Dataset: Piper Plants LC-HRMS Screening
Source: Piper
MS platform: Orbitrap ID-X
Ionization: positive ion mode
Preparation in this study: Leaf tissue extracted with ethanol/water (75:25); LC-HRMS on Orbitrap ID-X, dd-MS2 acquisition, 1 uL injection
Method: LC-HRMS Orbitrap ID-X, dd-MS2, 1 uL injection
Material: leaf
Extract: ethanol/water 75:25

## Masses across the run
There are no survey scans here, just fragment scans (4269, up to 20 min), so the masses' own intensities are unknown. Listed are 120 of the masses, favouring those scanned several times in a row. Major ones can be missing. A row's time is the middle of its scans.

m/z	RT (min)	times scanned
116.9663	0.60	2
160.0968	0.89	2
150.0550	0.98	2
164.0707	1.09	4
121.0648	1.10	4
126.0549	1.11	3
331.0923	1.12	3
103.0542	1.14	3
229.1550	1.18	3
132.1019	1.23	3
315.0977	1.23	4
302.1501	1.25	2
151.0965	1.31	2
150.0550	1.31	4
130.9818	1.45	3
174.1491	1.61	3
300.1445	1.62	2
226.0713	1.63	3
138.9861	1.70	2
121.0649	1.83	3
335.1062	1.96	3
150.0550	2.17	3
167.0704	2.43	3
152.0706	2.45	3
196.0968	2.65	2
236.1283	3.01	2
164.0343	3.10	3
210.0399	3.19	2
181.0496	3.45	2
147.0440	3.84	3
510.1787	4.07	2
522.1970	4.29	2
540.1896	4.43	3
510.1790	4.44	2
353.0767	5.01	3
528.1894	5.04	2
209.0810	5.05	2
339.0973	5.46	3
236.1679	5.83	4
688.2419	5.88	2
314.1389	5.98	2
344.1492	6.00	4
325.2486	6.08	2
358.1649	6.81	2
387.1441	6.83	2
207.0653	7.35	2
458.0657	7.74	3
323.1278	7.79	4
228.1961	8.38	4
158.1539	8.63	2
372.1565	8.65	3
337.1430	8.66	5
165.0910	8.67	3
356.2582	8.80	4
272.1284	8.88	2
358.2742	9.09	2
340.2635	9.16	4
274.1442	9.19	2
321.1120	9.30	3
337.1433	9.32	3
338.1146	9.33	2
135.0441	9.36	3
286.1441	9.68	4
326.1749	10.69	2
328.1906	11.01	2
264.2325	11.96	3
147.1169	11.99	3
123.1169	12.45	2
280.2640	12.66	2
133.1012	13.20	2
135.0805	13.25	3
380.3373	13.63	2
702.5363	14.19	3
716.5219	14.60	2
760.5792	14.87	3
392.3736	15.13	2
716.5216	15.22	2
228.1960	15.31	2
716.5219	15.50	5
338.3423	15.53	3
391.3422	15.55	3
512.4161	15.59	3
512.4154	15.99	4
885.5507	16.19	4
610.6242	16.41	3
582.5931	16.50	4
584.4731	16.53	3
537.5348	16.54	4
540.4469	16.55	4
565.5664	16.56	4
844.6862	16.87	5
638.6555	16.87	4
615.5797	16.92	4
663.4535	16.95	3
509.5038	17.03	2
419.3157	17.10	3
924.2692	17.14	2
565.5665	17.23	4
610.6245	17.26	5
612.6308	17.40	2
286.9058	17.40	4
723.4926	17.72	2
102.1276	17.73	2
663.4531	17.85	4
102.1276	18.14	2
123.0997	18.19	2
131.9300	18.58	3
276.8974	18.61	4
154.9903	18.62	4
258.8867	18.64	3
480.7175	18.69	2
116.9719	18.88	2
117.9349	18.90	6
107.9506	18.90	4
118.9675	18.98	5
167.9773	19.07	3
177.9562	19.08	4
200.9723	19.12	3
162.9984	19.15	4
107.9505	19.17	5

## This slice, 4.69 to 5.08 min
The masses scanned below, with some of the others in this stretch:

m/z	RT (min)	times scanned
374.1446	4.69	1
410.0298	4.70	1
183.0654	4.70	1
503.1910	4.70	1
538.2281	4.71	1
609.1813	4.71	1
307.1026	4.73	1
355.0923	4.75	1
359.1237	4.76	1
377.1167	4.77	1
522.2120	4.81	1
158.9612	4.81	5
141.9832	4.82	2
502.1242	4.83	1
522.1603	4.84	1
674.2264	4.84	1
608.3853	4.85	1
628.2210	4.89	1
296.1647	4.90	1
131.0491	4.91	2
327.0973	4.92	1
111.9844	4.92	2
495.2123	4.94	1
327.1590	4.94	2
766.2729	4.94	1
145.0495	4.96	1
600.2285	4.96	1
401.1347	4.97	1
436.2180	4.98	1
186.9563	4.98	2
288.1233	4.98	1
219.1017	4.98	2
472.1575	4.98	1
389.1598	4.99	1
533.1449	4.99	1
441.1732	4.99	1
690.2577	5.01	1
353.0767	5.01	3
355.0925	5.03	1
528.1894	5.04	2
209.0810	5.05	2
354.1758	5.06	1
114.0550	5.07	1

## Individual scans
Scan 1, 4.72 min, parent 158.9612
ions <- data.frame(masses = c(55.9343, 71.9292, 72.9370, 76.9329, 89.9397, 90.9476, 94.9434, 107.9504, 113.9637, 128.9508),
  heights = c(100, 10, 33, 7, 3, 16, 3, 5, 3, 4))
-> Reads as inorganic or metal-containing ion. Confidence 0.80.

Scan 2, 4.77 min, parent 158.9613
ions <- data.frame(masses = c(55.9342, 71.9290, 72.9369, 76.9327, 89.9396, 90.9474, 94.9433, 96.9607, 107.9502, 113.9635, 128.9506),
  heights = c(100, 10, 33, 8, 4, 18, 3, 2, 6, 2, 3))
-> Reads as salt cluster ion. Confidence 0.80.

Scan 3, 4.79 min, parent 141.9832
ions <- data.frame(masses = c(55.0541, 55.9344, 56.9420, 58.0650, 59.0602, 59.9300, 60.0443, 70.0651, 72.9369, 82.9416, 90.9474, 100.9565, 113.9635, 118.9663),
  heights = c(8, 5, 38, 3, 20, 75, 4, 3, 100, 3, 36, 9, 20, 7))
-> Reads as inorganic or metal-containing ion. Confidence 0.80.

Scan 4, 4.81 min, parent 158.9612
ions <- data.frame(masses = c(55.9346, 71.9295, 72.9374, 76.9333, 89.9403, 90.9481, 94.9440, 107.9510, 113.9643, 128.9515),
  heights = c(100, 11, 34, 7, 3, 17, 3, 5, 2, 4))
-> Reads as inorganic or metal-containing ion. Confidence 0.80.

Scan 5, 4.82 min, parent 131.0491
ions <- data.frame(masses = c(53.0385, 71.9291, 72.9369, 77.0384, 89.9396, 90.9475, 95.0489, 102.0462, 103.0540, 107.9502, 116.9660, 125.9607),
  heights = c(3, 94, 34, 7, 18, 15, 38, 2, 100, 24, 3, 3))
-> Composition C9H7O+; not identified further. Some main peaks are unassigned, so the spectrum may be mixed.

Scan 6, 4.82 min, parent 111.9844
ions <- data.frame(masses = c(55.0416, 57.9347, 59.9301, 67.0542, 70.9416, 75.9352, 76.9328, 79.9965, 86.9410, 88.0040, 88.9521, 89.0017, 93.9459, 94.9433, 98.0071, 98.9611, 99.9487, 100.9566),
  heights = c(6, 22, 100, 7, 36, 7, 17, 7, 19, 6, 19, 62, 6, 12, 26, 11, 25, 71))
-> Reads as inorganic or metal-containing ion. Confidence 0.80.

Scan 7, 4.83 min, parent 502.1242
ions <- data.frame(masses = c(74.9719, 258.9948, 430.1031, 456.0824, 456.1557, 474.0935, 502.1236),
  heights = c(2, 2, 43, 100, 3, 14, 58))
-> Losses from the precursor: C2H6O to 456.0824. No formula scored well. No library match.

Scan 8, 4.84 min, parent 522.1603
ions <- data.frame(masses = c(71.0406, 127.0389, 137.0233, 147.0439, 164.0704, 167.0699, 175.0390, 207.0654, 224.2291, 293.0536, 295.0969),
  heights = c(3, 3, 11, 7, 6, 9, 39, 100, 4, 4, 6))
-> Composition C24H28NO12+; not identified further. Confidence 0.95. Likely class: Cinnamic acids and derivatives.
Annotated peaks: 295.0969: C18H15O4+ | 207.0654: C11H11O4+ | 175.0390: C10H7O3+ | 167.0699: C9H11O3+ | 164.0704: C9H10NO2+ | 147.0439: C9H7O2+ | 137.0233: C7H5O3+

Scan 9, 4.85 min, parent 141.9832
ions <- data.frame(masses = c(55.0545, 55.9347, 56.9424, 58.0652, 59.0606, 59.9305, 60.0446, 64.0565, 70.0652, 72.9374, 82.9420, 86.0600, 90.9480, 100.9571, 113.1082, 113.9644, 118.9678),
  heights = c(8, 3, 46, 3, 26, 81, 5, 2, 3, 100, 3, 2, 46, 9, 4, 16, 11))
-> Reads as inorganic or metal-containing ion. Confidence 0.80.

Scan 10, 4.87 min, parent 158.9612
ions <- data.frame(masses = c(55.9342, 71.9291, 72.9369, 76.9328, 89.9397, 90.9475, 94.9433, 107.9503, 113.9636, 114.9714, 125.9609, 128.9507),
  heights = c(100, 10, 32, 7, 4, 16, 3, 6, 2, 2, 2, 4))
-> Reads as inorganic or metal-containing ion. Confidence 0.80.

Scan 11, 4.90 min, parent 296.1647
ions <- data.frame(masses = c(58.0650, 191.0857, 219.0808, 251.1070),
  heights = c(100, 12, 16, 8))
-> C19H22NO2+; most likely C19H22NO2 as [M]+. No structure assigned. Confidence 0.98. Likely class: Aporphines.
Annotated peaks: 251.1070: C17H15O2+ | 219.0808: C16H11O+ | 191.0857: C15H11+ | 58.0650: C3H8N+
Candidates for C19H22NO2 [M]+, with the chance of each: COc1ccc2c(c1O)-c1cccc3c1C(C2)[N+](C)(C)CC3 (14%) | COc1cc2c3c(c1O)-c1ccccc1CC3[N+](C)(C)CC2 (in silico) (12%) | Annonamine, COc1c(O)cc2c3c1-c1ccccc1CC3[N+](C)(C)CC2 (8%) | none of these (66%)

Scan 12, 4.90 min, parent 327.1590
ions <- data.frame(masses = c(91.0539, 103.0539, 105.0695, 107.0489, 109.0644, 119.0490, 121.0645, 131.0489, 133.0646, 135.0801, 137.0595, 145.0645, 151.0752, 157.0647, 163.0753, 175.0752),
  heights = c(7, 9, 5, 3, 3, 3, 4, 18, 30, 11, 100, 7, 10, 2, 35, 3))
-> Composition C20H23O4+; not identified further. Confidence 1.00.
Annotated peaks: 163.0753: C10H11O2+ | 151.0752: C9H11O2+ | 145.0645: C10H9O+ | 137.0595: C8H9O2+ | 135.0801: C9H11O+ | 133.0646: C9H9O+ | 131.0489: C9H7O+ | 121.0645: C8H9O+ | 105.0695: C8H9+ | 103.0539: C8H7+ | 91.0539: C7H7+

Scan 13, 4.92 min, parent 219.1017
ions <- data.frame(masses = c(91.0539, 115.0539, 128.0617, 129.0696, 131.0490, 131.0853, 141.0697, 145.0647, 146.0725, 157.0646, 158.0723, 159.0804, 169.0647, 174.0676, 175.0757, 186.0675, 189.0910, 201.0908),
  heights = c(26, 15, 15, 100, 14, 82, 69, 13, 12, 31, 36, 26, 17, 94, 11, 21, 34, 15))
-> Composition C13H15O3+; not identified further. Confidence 1.00.
Annotated peaks: 201.0908: C13H13O2+ | 189.0910: C12H13O2+ | 186.0675: C12H10O2+• | 175.0757: C11H11O2+ | 174.0676: C11H10O2+• | 169.0647: C12H9O+ | 159.0804: C11H11O+ | 158.0723: C11H10O+• | 157.0646: C11H9O+ | 146.0725: C10H10O+• | 145.0647: C10H9O+ | 141.0697: C11H9+ | 131.0853: C10H11+ | 131.0490: C9H7O+ | 129.0696: C10H9+ | 128.0617: C10H8+• | 115.0539: C9H7+ | 91.0539: C7H7+

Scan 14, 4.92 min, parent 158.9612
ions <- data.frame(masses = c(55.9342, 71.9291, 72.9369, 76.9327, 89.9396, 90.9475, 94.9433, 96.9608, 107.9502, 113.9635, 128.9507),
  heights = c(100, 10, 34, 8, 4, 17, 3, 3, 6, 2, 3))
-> Reads as inorganic or metal-containing ion. Confidence 0.80.

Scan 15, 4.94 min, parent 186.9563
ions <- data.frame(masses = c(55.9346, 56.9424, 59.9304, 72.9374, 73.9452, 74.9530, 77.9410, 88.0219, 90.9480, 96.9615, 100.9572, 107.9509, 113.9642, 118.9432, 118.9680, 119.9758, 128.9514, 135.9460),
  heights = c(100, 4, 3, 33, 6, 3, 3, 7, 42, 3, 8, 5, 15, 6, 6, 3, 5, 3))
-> Reads as inorganic or metal-containing ion. Confidence 0.80.

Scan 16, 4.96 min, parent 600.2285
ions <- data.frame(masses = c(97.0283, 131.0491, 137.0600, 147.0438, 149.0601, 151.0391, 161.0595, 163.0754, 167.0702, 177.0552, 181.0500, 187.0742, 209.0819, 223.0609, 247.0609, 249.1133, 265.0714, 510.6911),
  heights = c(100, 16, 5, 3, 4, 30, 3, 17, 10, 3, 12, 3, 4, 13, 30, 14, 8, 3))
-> Tentatively COc1cc(C(=O)OCC2(O)COC(OC3C(OCCc4ccc(O)cc4)OC(CO)C(O)C3O)C2O)ccc1O or a related isomer (C27H34O14, [M+NH4]+). Confidence 0.52.
Annotated peaks: 181.0500: C9H9O4+ | 167.0702: C9H11O3+ | 163.0754: C10H11O2+ | 151.0391: C8H7O3+ | 149.0601: C9H9O2+ | 137.0600: C8H9O2+ | 131.0491: C9H7O+ | 97.0283: C5H5O2+
Candidates for C27H34O14 [M+NH4]+, with the chance of each: COc1cc(C(=O)OCC2(O)COC(OC3C(OCCc4ccc(O)cc4)OC(CO)C(O)C3O)C2O)ccc1O (34%) | COc1cc(C(=O)OCC2(O)COC(OCC3OC(OCCc4ccc(O)cc4)C(O)C(O)C3O)C2O)ccc1O (in silico) (6%) | none of these (60%)

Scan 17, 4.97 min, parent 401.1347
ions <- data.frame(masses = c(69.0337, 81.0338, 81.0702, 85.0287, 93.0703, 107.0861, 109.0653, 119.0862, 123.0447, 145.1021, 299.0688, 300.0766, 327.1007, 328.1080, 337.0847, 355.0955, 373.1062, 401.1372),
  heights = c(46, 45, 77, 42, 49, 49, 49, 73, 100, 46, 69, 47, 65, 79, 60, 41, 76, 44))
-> By mass alone: 93.0703 C7H9+, 85.0287 C4H5O2+, 81.0702 C6H9+, 81.0338 C5H5O+, 69.0337 C4H5O+. No formula scored well. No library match.

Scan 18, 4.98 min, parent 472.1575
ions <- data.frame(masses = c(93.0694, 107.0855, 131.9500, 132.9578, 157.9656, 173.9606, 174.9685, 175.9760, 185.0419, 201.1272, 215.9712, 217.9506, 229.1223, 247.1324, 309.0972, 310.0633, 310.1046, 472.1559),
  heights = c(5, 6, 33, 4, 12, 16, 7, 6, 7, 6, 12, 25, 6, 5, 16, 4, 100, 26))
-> Losses from the precursor: C6H10O5 to 310.1046. By mass alone: 107.0855 C8H11+. No formula scored well. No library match.

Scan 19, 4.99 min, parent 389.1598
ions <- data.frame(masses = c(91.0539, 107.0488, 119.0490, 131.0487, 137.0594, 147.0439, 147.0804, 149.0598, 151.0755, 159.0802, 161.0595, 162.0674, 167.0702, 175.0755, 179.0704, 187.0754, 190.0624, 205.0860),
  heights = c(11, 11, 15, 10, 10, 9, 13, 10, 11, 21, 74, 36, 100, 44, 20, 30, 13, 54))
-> Tentatively COc1cc(C=CCO)ccc1OC(CO)C(O)c1cc(OC)c(O)c(OC)c1 or a related isomer (C21H26O8, [M+H-H2O]+). Confidence 0.51.
Annotated peaks: 205.0860: C12H13O3+ | 190.0624: C11H10O3+• | 187.0754: C12H11O2+ | 179.0704: C10H11O3+ | 175.0755: C11H11O2+ | 167.0702: C9H11O3+ | 162.0674: C10H10O2+• | 161.0595: C10H9O2+ | 159.0802: C11H11O+ | 151.0755: C9H11O2+ | 149.0598: C9H9O2+ | 147.0804: C10H11O+ | 147.0439: C9H7O2+ | 137.0594: C8H9O2+ | 131.0487: C9H7O+ | 119.0490: C8H7O+ | 107.0488: C7H7O+ | 91.0539: C7H7+
Candidates for C21H26O8 [M+H-H2O]+, with the chance of each: COc1cc(C=CCO)ccc1OC(CO)C(O)c1cc(OC)c(O)c(OC)c1 (41%) | COc1cc(C(O)C(CO)Oc2c(OC)cc(C=CCO)cc2OC)ccc1O (4%) | none of these (55%)

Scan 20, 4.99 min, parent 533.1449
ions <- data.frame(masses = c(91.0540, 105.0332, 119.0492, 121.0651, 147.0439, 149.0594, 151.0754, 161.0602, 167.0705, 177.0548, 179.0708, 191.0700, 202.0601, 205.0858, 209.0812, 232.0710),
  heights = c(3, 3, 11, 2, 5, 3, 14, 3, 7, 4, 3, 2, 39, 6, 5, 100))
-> Best ion formula, uncertain: C24H30NaO10S+. Confidence 0.77.
Annotated peaks: 232.0710: C11H13NaO4+• | 209.0812: C11H13O4+ | 205.0858: C12H13O3+ | 202.0601: C10H11NaO3+• | 167.0705: C9H11O3+ | 151.0754: C9H11O2+ | 147.0439: C9H7O2+ | 119.0492: C8H7O+

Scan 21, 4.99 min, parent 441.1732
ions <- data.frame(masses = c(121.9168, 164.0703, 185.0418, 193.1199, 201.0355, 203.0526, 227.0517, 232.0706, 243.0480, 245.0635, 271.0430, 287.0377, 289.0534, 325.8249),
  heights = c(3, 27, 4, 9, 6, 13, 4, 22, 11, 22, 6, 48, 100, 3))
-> C19H30NaO10+; most likely C19H30O10 as [M+Na]+. No structure assigned. This scan alone may not settle the call. Confidence 0.92.
Annotated peaks: 289.0534: C9H14NaO9+ | 287.0377: C9H12NaO9+ | 245.0635: C8H14NaO7+ | 243.0480: C8H12NaO7+ | 232.0706: C11H13NaO4+• | 227.0517: C8H12NaO6+ | 203.0526: C6H12NaO6+ | 193.1199: C10H18NaO2+

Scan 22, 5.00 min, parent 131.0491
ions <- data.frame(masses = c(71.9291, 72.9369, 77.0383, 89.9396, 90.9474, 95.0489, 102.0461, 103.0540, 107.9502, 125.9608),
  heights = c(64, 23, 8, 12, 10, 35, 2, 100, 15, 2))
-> Composition C9H7O+; not identified further.

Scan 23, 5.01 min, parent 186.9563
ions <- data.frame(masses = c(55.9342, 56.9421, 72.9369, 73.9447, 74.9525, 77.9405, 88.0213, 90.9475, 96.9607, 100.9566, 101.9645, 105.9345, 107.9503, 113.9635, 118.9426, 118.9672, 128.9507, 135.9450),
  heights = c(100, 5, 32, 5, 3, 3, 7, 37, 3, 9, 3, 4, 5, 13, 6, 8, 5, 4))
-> Reads as inorganic or metal-containing ion. Confidence 0.80.

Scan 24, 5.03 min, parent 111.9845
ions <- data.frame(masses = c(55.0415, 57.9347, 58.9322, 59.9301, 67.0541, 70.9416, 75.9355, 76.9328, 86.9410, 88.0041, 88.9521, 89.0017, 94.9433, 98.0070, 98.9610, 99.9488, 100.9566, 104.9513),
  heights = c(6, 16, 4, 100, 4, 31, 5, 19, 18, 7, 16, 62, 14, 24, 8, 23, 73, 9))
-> Reads as inorganic or metal-containing ion. Confidence 0.80.

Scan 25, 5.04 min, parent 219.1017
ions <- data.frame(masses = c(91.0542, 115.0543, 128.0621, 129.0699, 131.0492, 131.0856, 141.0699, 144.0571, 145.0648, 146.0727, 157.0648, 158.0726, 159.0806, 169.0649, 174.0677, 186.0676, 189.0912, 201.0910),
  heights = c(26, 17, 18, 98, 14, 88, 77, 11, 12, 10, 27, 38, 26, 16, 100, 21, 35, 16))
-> Composition C13H15O3+; not identified further. Confidence 1.00.
Annotated peaks: 201.0910: C13H13O2+ | 189.0912: C12H13O2+ | 186.0676: C12H10O2+• | 174.0677: C11H10O2+• | 169.0649: C12H9O+ | 159.0806: C11H11O+ | 158.0726: C11H10O+• | 157.0648: C11H9O+ | 146.0727: C10H10O+• | 145.0648: C10H9O+ | 144.0571: C10H8O+• | 141.0699: C11H9+ | 131.0856: C10H11+ | 131.0492: C9H7O+ | 129.0699: C10H9+ | 128.0621: C10H8+• | 115.0543: C9H7+ | 91.0542: C7H7+

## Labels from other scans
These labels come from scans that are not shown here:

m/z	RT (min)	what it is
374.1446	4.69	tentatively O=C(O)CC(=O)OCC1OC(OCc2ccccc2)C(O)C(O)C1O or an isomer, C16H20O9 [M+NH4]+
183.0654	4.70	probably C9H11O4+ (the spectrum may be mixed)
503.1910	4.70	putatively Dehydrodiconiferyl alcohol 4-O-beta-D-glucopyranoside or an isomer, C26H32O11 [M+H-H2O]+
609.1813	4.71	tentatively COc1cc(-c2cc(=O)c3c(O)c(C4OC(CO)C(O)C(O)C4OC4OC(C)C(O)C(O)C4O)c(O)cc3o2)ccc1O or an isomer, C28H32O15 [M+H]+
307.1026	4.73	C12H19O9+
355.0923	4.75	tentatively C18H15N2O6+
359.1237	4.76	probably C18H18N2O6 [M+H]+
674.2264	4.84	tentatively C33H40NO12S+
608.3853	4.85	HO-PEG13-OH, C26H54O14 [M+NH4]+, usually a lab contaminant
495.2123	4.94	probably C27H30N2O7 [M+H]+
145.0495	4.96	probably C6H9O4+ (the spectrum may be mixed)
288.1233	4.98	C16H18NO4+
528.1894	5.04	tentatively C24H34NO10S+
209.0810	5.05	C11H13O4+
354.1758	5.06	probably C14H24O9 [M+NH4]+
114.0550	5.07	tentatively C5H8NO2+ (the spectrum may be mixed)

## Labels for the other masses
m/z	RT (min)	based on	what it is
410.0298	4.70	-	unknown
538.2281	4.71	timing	probably [M+NH4]+ of the molecule that gives 503.1910 (C26H32O11)
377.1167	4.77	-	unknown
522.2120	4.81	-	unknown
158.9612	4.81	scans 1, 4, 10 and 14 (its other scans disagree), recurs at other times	probably an inorganic or metal-containing ion (perhaps background, or a peak's tail)
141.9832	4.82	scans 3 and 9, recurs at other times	probably an inorganic or metal-containing ion (perhaps background, or a peak's tail)
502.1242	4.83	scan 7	unknown
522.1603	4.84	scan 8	C24H28NO12+
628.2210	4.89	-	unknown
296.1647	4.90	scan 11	probably C19H22NO2 [M]+
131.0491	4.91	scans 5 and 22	probably C9H7O+ (the spectrum may be mixed)
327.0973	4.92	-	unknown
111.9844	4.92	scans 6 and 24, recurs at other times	probably an inorganic or metal-containing ion (perhaps background, or a peak's tail)
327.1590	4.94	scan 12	C20H23O4+
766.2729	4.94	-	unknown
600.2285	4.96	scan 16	tentatively COc1cc(C(=O)OCC2(O)COC(OC3C(OCCc4ccc(O)cc4)OC(CO)C(O)C3O)C2O)ccc1O or an isomer, C27H34O14 [M+NH4]+
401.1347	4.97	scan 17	unknown
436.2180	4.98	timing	probably [M+NH4]+ of the molecule that gives 441.1732 (C19H30O10)
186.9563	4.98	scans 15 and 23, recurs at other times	probably an inorganic or metal-containing ion (perhaps background, or a peak's tail)
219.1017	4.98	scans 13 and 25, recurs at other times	C13H15O3+ (perhaps background, or a peak's tail)
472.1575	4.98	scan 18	unknown
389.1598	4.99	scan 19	tentatively COc1cc(C=CCO)ccc1OC(CO)C(O)c1cc(OC)c(O)c(OC)c1 or an isomer, C21H26O8 [M+H-H2O]+
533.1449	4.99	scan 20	tentatively C24H30NaO10S+
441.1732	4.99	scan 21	probably C19H30O10 [M+Na]+
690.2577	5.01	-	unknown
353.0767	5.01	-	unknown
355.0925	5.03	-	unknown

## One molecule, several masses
- At 4.70 min, 2 masses probably come from one molecule, putatively Dehydrodiconiferyl alcohol 4-O-beta-D-glucopyranoside or an isomer (C26H32O11): 503.1910 [M+H-H2O]+ and 538.2281 [M+NH4]+.
- At 4.99 min, 2 masses probably come from one molecule, C19H30O10: 441.1732 [M+Na]+ and 436.2180 [M+NH4]+.